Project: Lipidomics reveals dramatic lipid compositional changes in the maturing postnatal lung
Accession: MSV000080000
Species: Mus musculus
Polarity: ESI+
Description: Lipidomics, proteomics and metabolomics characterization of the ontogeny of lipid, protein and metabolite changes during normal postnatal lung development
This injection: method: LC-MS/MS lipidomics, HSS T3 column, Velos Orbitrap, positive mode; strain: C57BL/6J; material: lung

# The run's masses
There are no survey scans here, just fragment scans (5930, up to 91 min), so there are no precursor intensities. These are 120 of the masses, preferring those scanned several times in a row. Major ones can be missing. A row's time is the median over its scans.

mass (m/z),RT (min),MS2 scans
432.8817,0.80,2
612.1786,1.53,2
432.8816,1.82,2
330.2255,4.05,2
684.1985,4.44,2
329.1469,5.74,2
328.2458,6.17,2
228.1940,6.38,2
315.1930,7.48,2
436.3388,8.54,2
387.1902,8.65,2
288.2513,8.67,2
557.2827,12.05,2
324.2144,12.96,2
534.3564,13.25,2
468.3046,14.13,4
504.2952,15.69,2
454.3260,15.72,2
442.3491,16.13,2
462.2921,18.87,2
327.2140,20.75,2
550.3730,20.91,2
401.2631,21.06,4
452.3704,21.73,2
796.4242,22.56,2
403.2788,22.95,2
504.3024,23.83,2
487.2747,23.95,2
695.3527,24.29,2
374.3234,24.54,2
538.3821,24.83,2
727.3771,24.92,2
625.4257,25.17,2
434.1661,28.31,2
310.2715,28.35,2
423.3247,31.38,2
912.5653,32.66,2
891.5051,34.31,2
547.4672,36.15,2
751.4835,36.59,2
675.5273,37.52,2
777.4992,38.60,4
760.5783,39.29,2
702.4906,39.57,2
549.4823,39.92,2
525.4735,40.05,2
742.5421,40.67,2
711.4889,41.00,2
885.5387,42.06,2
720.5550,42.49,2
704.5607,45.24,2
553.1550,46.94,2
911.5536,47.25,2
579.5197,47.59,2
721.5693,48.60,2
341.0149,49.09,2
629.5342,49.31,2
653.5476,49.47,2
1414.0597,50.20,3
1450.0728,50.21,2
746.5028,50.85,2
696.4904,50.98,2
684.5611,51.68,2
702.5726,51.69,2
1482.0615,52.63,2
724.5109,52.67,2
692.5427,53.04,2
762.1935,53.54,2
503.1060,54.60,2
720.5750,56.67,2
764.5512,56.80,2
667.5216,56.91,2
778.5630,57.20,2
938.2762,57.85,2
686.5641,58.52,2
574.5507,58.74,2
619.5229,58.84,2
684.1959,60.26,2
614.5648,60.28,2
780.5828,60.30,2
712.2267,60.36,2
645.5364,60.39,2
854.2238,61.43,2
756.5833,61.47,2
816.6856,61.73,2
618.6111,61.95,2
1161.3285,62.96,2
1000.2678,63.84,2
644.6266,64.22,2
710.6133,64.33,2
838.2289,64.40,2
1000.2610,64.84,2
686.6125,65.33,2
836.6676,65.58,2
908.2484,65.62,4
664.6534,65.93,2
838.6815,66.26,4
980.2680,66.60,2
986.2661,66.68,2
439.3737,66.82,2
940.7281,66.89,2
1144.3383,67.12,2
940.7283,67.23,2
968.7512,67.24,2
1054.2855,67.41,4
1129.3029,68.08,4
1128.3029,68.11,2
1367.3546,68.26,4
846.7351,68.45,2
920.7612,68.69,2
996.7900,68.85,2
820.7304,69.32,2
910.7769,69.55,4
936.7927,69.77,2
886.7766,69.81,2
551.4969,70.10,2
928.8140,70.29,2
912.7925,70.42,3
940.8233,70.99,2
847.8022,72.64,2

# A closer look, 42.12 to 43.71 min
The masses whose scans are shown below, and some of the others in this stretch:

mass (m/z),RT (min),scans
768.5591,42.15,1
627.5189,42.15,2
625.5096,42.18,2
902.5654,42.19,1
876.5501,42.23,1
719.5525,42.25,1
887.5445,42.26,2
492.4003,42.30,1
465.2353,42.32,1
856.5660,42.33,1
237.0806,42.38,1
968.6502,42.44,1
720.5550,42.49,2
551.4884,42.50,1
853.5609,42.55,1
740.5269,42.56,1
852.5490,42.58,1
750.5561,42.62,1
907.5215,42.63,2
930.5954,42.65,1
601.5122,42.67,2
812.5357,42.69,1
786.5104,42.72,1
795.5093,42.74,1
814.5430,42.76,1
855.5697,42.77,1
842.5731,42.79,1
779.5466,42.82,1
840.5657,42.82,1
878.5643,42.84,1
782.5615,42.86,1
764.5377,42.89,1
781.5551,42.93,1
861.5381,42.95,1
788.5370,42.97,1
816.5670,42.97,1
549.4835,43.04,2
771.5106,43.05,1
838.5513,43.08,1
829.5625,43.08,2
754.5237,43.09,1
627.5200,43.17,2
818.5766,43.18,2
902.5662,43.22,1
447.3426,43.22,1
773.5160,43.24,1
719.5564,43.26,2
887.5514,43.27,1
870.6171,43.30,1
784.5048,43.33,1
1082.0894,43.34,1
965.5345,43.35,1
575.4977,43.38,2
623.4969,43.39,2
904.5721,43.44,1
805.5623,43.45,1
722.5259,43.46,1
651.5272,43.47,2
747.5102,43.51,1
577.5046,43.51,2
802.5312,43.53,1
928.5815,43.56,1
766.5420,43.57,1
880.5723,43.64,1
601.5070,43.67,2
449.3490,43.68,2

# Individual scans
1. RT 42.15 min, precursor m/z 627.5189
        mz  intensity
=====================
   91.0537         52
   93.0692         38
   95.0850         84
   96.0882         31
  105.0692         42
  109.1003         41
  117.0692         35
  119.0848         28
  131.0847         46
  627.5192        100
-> Small ions: 131.0847 C10H11+, 109.1003 C8H13+, 105.0692 C8H9+, 95.0850 C7H11+, 91.0537 C7H7+. Often a marker: 91.0537 (benzyl or tropylium); isomers are possible.

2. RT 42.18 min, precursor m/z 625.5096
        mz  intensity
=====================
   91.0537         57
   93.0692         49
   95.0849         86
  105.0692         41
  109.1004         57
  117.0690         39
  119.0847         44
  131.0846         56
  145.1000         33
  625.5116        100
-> Ion C41H69O4+, likely [M+H-H2O]+ of C41H70O5; structure open. Likely class: Glycerolipids.

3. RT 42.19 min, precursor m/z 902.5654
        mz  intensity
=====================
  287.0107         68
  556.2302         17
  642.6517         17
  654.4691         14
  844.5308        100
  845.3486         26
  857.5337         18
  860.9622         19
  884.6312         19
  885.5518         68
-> Ion formula probably C47H85NO13P+. This ion alone may not settle the call.

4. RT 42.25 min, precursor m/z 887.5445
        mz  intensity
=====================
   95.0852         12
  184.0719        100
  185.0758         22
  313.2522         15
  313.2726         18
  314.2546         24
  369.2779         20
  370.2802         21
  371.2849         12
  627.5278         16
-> Small ions: 95.0852 C7H11+.

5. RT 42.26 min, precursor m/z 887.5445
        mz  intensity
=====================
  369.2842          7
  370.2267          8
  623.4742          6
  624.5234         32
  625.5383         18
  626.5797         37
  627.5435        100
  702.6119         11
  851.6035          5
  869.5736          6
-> Ion formula probably C47H82O13P+. The selected precursor is its M+2 isotope peak.

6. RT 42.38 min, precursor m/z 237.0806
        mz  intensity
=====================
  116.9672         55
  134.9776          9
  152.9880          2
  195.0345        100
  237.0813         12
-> Likely inorganic or metal-containing ion.

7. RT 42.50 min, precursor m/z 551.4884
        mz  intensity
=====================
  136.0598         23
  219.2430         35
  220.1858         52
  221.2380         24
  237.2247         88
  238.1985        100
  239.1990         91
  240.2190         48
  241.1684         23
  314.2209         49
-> Unknown.

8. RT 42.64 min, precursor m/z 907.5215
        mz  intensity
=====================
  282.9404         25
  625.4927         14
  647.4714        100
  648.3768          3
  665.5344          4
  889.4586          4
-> Ion C47H81NaO13P+, likely [M+Na]+ of C47H81O13P; structure open. Likely class: Glycerophospholipids. A better scan would help confirm this.

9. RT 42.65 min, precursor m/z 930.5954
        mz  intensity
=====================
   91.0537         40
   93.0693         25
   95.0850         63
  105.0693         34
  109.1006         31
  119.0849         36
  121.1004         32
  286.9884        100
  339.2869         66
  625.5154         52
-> Tentatively the lipid PI 40:5 (C49H85O13P, [M+NH4]+).

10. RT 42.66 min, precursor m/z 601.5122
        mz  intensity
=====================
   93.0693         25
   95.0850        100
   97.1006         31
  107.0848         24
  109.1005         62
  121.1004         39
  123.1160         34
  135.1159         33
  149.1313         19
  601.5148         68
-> Ion C39H69O4+, likely [M+H-H2O]+ of C39H70O5; structure open.

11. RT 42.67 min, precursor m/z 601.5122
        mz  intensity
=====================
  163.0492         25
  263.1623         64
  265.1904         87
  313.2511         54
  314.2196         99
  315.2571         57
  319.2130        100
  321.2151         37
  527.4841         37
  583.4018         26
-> Ion formula probably C39H69O4+. A better scan would help confirm this. Much of the strong signal is not assigned to this ion.

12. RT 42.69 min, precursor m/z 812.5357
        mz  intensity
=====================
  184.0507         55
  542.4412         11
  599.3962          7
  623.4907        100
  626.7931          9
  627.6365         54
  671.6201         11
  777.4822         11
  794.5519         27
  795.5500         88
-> Ion formula probably C44H79NO10P+. Much of the strong signal is not assigned to this ion.

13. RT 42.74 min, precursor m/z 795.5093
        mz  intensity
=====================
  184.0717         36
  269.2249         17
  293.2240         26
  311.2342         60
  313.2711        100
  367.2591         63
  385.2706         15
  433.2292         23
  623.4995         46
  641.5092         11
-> No annotation.

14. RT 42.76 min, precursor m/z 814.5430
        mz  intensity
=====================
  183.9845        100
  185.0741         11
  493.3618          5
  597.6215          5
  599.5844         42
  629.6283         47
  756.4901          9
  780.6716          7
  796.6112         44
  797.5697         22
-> Ion formula probably C44H79NO10P+. The selected precursor is its M+2 isotope peak.

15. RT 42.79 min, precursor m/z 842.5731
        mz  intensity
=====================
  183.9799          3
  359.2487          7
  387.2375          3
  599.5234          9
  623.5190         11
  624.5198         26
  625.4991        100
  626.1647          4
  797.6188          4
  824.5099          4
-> Ion formula probably C46H83NO10P+. The selected precursor is its M+2 isotope peak.

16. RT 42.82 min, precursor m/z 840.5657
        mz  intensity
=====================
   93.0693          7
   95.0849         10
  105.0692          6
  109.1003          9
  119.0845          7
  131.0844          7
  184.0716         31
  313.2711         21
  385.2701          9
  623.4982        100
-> Fragment formulas: 313.2711 C19H37O3+, 184.0716 C5H15NO4P+, 95.0849 C7H11+. Ion C46H83NO10P+, likely [M+H]+ of C46H82NO10P; structure open.

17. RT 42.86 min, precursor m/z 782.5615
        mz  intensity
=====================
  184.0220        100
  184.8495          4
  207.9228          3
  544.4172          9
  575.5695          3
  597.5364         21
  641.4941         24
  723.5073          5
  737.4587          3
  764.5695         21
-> Likely the lipid PC 36:4 (C44H80NO8P, [M+H]+).

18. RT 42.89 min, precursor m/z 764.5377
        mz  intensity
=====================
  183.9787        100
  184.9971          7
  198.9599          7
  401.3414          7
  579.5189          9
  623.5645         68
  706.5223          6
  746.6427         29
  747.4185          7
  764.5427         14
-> Ion formula probably C40H79NO10P+.

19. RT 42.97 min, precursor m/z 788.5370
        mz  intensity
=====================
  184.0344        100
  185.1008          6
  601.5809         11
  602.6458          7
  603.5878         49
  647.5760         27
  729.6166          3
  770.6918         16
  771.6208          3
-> Ion formula probably C42H79NO10P+. A better scan would help confirm this.

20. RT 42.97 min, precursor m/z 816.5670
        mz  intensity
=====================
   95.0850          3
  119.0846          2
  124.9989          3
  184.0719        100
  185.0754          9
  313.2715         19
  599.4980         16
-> Peaks explained: 599.4980 C39H67O4+, 313.2715 C19H37O3+, 184.0719 C5H15NO4P+. Likely the lipid PS 38:2 (C44H82NO10P, [M+H]+).

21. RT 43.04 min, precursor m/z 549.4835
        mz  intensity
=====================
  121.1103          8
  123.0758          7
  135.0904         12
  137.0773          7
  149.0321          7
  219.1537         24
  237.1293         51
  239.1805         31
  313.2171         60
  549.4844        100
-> The ion is C35H65O4+. A better scan would help confirm this.

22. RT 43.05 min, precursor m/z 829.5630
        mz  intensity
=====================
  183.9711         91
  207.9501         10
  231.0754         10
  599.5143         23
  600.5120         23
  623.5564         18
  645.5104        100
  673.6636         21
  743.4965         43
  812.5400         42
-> Losses from the precursor: NH3 to 812.5400. Likely the lipid PC 36:5;O2 (C44H78NO10P, [M+NH4]+). A better scan would help confirm this.

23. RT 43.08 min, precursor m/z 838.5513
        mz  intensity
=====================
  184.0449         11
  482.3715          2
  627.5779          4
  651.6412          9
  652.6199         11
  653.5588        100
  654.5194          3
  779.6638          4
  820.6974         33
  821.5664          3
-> Tentatively the lipid PC 36:3;O2 (C44H82NO10P, [M+Na]+). This ion alone may not settle the call.

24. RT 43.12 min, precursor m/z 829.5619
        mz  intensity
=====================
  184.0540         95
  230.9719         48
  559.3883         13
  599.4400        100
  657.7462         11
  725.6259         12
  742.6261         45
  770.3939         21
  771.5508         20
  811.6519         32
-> Ion formula probably C44H82N2O10P+. A better scan would help confirm this.

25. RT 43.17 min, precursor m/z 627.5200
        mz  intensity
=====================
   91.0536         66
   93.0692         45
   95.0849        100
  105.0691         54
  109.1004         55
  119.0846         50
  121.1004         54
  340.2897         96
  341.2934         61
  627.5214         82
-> Ion formula probably C41H69O4+.

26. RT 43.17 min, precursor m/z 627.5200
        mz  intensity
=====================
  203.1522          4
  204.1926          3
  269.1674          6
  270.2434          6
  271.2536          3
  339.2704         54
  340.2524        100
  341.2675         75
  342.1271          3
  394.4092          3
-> Ion formula probably C41H69O4+. The selected precursor is its M+2 isotope peak.

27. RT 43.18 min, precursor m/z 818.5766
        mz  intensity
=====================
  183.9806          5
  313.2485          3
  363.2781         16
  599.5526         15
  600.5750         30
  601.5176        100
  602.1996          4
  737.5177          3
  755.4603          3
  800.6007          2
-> Ion formula probably C44H83NO10P+. The selected precursor is its M+2 isotope peak.

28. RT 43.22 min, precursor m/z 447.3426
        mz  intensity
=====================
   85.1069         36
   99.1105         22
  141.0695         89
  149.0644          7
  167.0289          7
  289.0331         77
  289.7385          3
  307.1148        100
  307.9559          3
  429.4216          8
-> Ion formula probably C28H47O4+. A better scan would help confirm this. Much of the strong signal is not assigned to this ion.

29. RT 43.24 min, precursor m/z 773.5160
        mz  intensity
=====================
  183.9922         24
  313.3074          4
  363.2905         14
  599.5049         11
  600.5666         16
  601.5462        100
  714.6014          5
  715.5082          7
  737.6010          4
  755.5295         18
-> Ion formula probably C42H76O10P+. The selected precursor is its M+2 isotope peak.

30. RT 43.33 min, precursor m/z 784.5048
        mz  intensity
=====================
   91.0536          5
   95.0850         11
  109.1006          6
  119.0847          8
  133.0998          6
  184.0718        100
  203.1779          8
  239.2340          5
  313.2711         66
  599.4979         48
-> Fragment formulas: 599.4979 C39H67O4+, 313.2711 C19H37O3+. Fragments are those of a phosphatidylserine. Mass fits PS 36:4, C42H74NO10P, as [M+H]+. Only the total of carbons and double bonds is known.

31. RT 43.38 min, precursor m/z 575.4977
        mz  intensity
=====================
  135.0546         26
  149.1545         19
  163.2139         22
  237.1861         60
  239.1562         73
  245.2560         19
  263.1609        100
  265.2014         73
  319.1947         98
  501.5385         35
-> The ion is C37H67O4+. A better scan would help confirm this.

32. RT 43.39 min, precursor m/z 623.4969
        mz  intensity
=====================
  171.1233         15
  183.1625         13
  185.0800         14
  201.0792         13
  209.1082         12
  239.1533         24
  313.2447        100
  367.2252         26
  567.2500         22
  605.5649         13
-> The ion is C41H67O4+. A better scan would help confirm this. Much of the strong signal is not assigned to this ion.

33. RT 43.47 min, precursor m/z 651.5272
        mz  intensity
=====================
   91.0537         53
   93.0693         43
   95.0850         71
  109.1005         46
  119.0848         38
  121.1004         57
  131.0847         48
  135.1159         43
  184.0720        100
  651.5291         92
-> Assigned ions: 121.1004 C9H13+, 95.0850 C7H11+, 91.0537 C7H7+. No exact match. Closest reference: DG 36:6 ([M+H-H2O]+ 595.4721), shifted by +56.0626 (+C4H8). Ion formula C43H71O4+. The formula is firmer than the structure.

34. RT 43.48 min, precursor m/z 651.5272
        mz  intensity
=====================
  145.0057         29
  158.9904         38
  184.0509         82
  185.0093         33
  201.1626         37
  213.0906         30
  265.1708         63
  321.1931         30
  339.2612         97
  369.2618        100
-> The ion is C43H71O4+. A better scan would help confirm this. Much of the strong signal is not assigned to this ion.

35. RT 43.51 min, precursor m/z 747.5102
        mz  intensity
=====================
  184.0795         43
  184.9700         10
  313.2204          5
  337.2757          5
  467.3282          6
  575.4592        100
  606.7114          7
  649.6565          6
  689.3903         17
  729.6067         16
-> Ion formula probably C40H76O10P+. A better scan would help confirm this.

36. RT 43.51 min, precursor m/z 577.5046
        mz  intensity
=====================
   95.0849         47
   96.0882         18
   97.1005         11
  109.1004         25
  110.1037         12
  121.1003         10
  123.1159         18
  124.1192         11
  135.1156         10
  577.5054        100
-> Small ions: 135.1156 C10H15+, 123.1159 C9H15+, 109.1004 C8H13+, 97.1005 C7H13+, 95.0849 C7H11+. Formula candidates: C39H65N2O+ 0.12.

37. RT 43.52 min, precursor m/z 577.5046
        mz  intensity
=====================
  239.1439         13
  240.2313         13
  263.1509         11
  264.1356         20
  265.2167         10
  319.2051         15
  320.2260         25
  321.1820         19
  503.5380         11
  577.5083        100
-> No annotation.

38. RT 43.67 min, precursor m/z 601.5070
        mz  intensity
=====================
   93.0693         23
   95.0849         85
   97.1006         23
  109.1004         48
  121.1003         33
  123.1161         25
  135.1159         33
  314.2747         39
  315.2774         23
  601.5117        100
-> Small ions: 135.1159 C10H15+, 123.1161 C9H15+, 121.1003 C9H13+, 109.1004 C8H13+, 95.0849 C7H11+.

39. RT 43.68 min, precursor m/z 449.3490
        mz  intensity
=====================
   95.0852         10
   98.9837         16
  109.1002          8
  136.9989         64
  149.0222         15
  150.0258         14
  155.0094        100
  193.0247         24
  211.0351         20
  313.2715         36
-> Small ions: 109.1002 C8H13+, 95.0852 C7H11+.

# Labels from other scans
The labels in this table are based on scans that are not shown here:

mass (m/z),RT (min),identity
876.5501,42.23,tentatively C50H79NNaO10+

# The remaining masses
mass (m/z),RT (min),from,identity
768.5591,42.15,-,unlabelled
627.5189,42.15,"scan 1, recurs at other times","unlabelled (perhaps background, or a peak's tail)"
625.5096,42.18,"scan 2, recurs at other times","probably C41H70O5 [M+H-H2O]+ (perhaps background, or a peak's tail)"
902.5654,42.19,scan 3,tentatively C47H85NO13P+
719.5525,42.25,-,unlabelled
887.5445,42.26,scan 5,perhaps an isotope peak of C47H82O13P+
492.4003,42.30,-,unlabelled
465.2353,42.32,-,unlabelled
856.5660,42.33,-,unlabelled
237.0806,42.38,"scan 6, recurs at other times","probably an inorganic or metal-containing ion (perhaps background, or a peak's tail)"
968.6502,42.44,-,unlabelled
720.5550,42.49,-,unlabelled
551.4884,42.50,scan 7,unlabelled
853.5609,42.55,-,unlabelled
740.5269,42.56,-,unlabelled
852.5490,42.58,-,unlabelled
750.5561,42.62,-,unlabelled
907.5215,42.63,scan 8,probably C47H81O13P [M+Na]+
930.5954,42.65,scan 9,"tentatively PI 40:5, C49H85O13P [M+NH4]+"
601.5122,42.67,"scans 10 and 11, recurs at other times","probably C39H70O5 [M+H-H2O]+ (perhaps background, or a peak's tail)"
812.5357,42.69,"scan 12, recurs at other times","tentatively C44H79NO10P+ (the spectrum may be mixed) (perhaps background, or a peak's tail)"
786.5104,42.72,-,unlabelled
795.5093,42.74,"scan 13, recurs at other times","unlabelled (perhaps background, or a peak's tail)"
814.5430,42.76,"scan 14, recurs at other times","perhaps an isotope peak of C44H79NO10P+ (perhaps background, or a peak's tail)"
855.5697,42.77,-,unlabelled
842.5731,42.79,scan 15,perhaps an isotope peak of C46H83NO10P+
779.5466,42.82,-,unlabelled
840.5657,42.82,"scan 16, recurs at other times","probably C46H82NO10P [M+H]+ (perhaps background, or a peak's tail)"
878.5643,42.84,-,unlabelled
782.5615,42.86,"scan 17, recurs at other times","likely PC 36:4, C44H80NO8P [M+H]+ (perhaps background, or a peak's tail)"
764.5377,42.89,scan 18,tentatively C40H79NO10P+
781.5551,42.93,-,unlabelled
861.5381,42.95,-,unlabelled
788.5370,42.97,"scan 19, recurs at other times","tentatively C42H79NO10P+ (perhaps background, or a peak's tail)"
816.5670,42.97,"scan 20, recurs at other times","likely PS 38:2, C44H82NO10P [M+H]+ (perhaps background, or a peak's tail)"
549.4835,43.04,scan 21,probably C35H65O4+
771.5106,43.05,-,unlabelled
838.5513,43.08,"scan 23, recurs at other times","tentatively PC 36:3;O2, C44H82NO10P [M+Na]+ (perhaps background, or a peak's tail)"
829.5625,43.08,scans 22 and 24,"likely PC 36:5;O2, C44H78NO10P [M+NH4]+"
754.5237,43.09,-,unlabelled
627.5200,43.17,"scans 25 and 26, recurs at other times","perhaps an isotope peak of C41H69O4+ (perhaps background, or a peak's tail)"
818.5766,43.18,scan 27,perhaps an isotope peak of C44H83NO10P+
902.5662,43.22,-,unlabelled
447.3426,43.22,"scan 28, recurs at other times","tentatively C28H47O4+ (the spectrum may be mixed) (perhaps background, or a peak's tail)"
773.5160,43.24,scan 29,perhaps an isotope peak of C42H76O10P+
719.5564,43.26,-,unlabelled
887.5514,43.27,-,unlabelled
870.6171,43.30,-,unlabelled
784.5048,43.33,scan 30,"PS 36:4, C42H74NO10P [M+H]+"
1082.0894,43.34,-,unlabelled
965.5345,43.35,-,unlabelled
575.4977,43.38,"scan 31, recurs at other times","probably C37H67O4+ (perhaps background, or a peak's tail)"
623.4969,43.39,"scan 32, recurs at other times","probably C41H67O4+ (the spectrum may be mixed) (perhaps background, or a peak's tail)"
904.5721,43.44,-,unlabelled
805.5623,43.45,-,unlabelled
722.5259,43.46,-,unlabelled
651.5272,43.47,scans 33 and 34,C43H71O4+
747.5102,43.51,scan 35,tentatively C40H76O10P+
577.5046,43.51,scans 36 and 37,unlabelled
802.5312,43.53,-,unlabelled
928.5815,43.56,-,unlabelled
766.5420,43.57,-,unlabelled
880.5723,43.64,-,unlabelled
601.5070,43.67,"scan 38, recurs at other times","unlabelled (perhaps background, or a peak's tail)"
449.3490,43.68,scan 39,unlabelled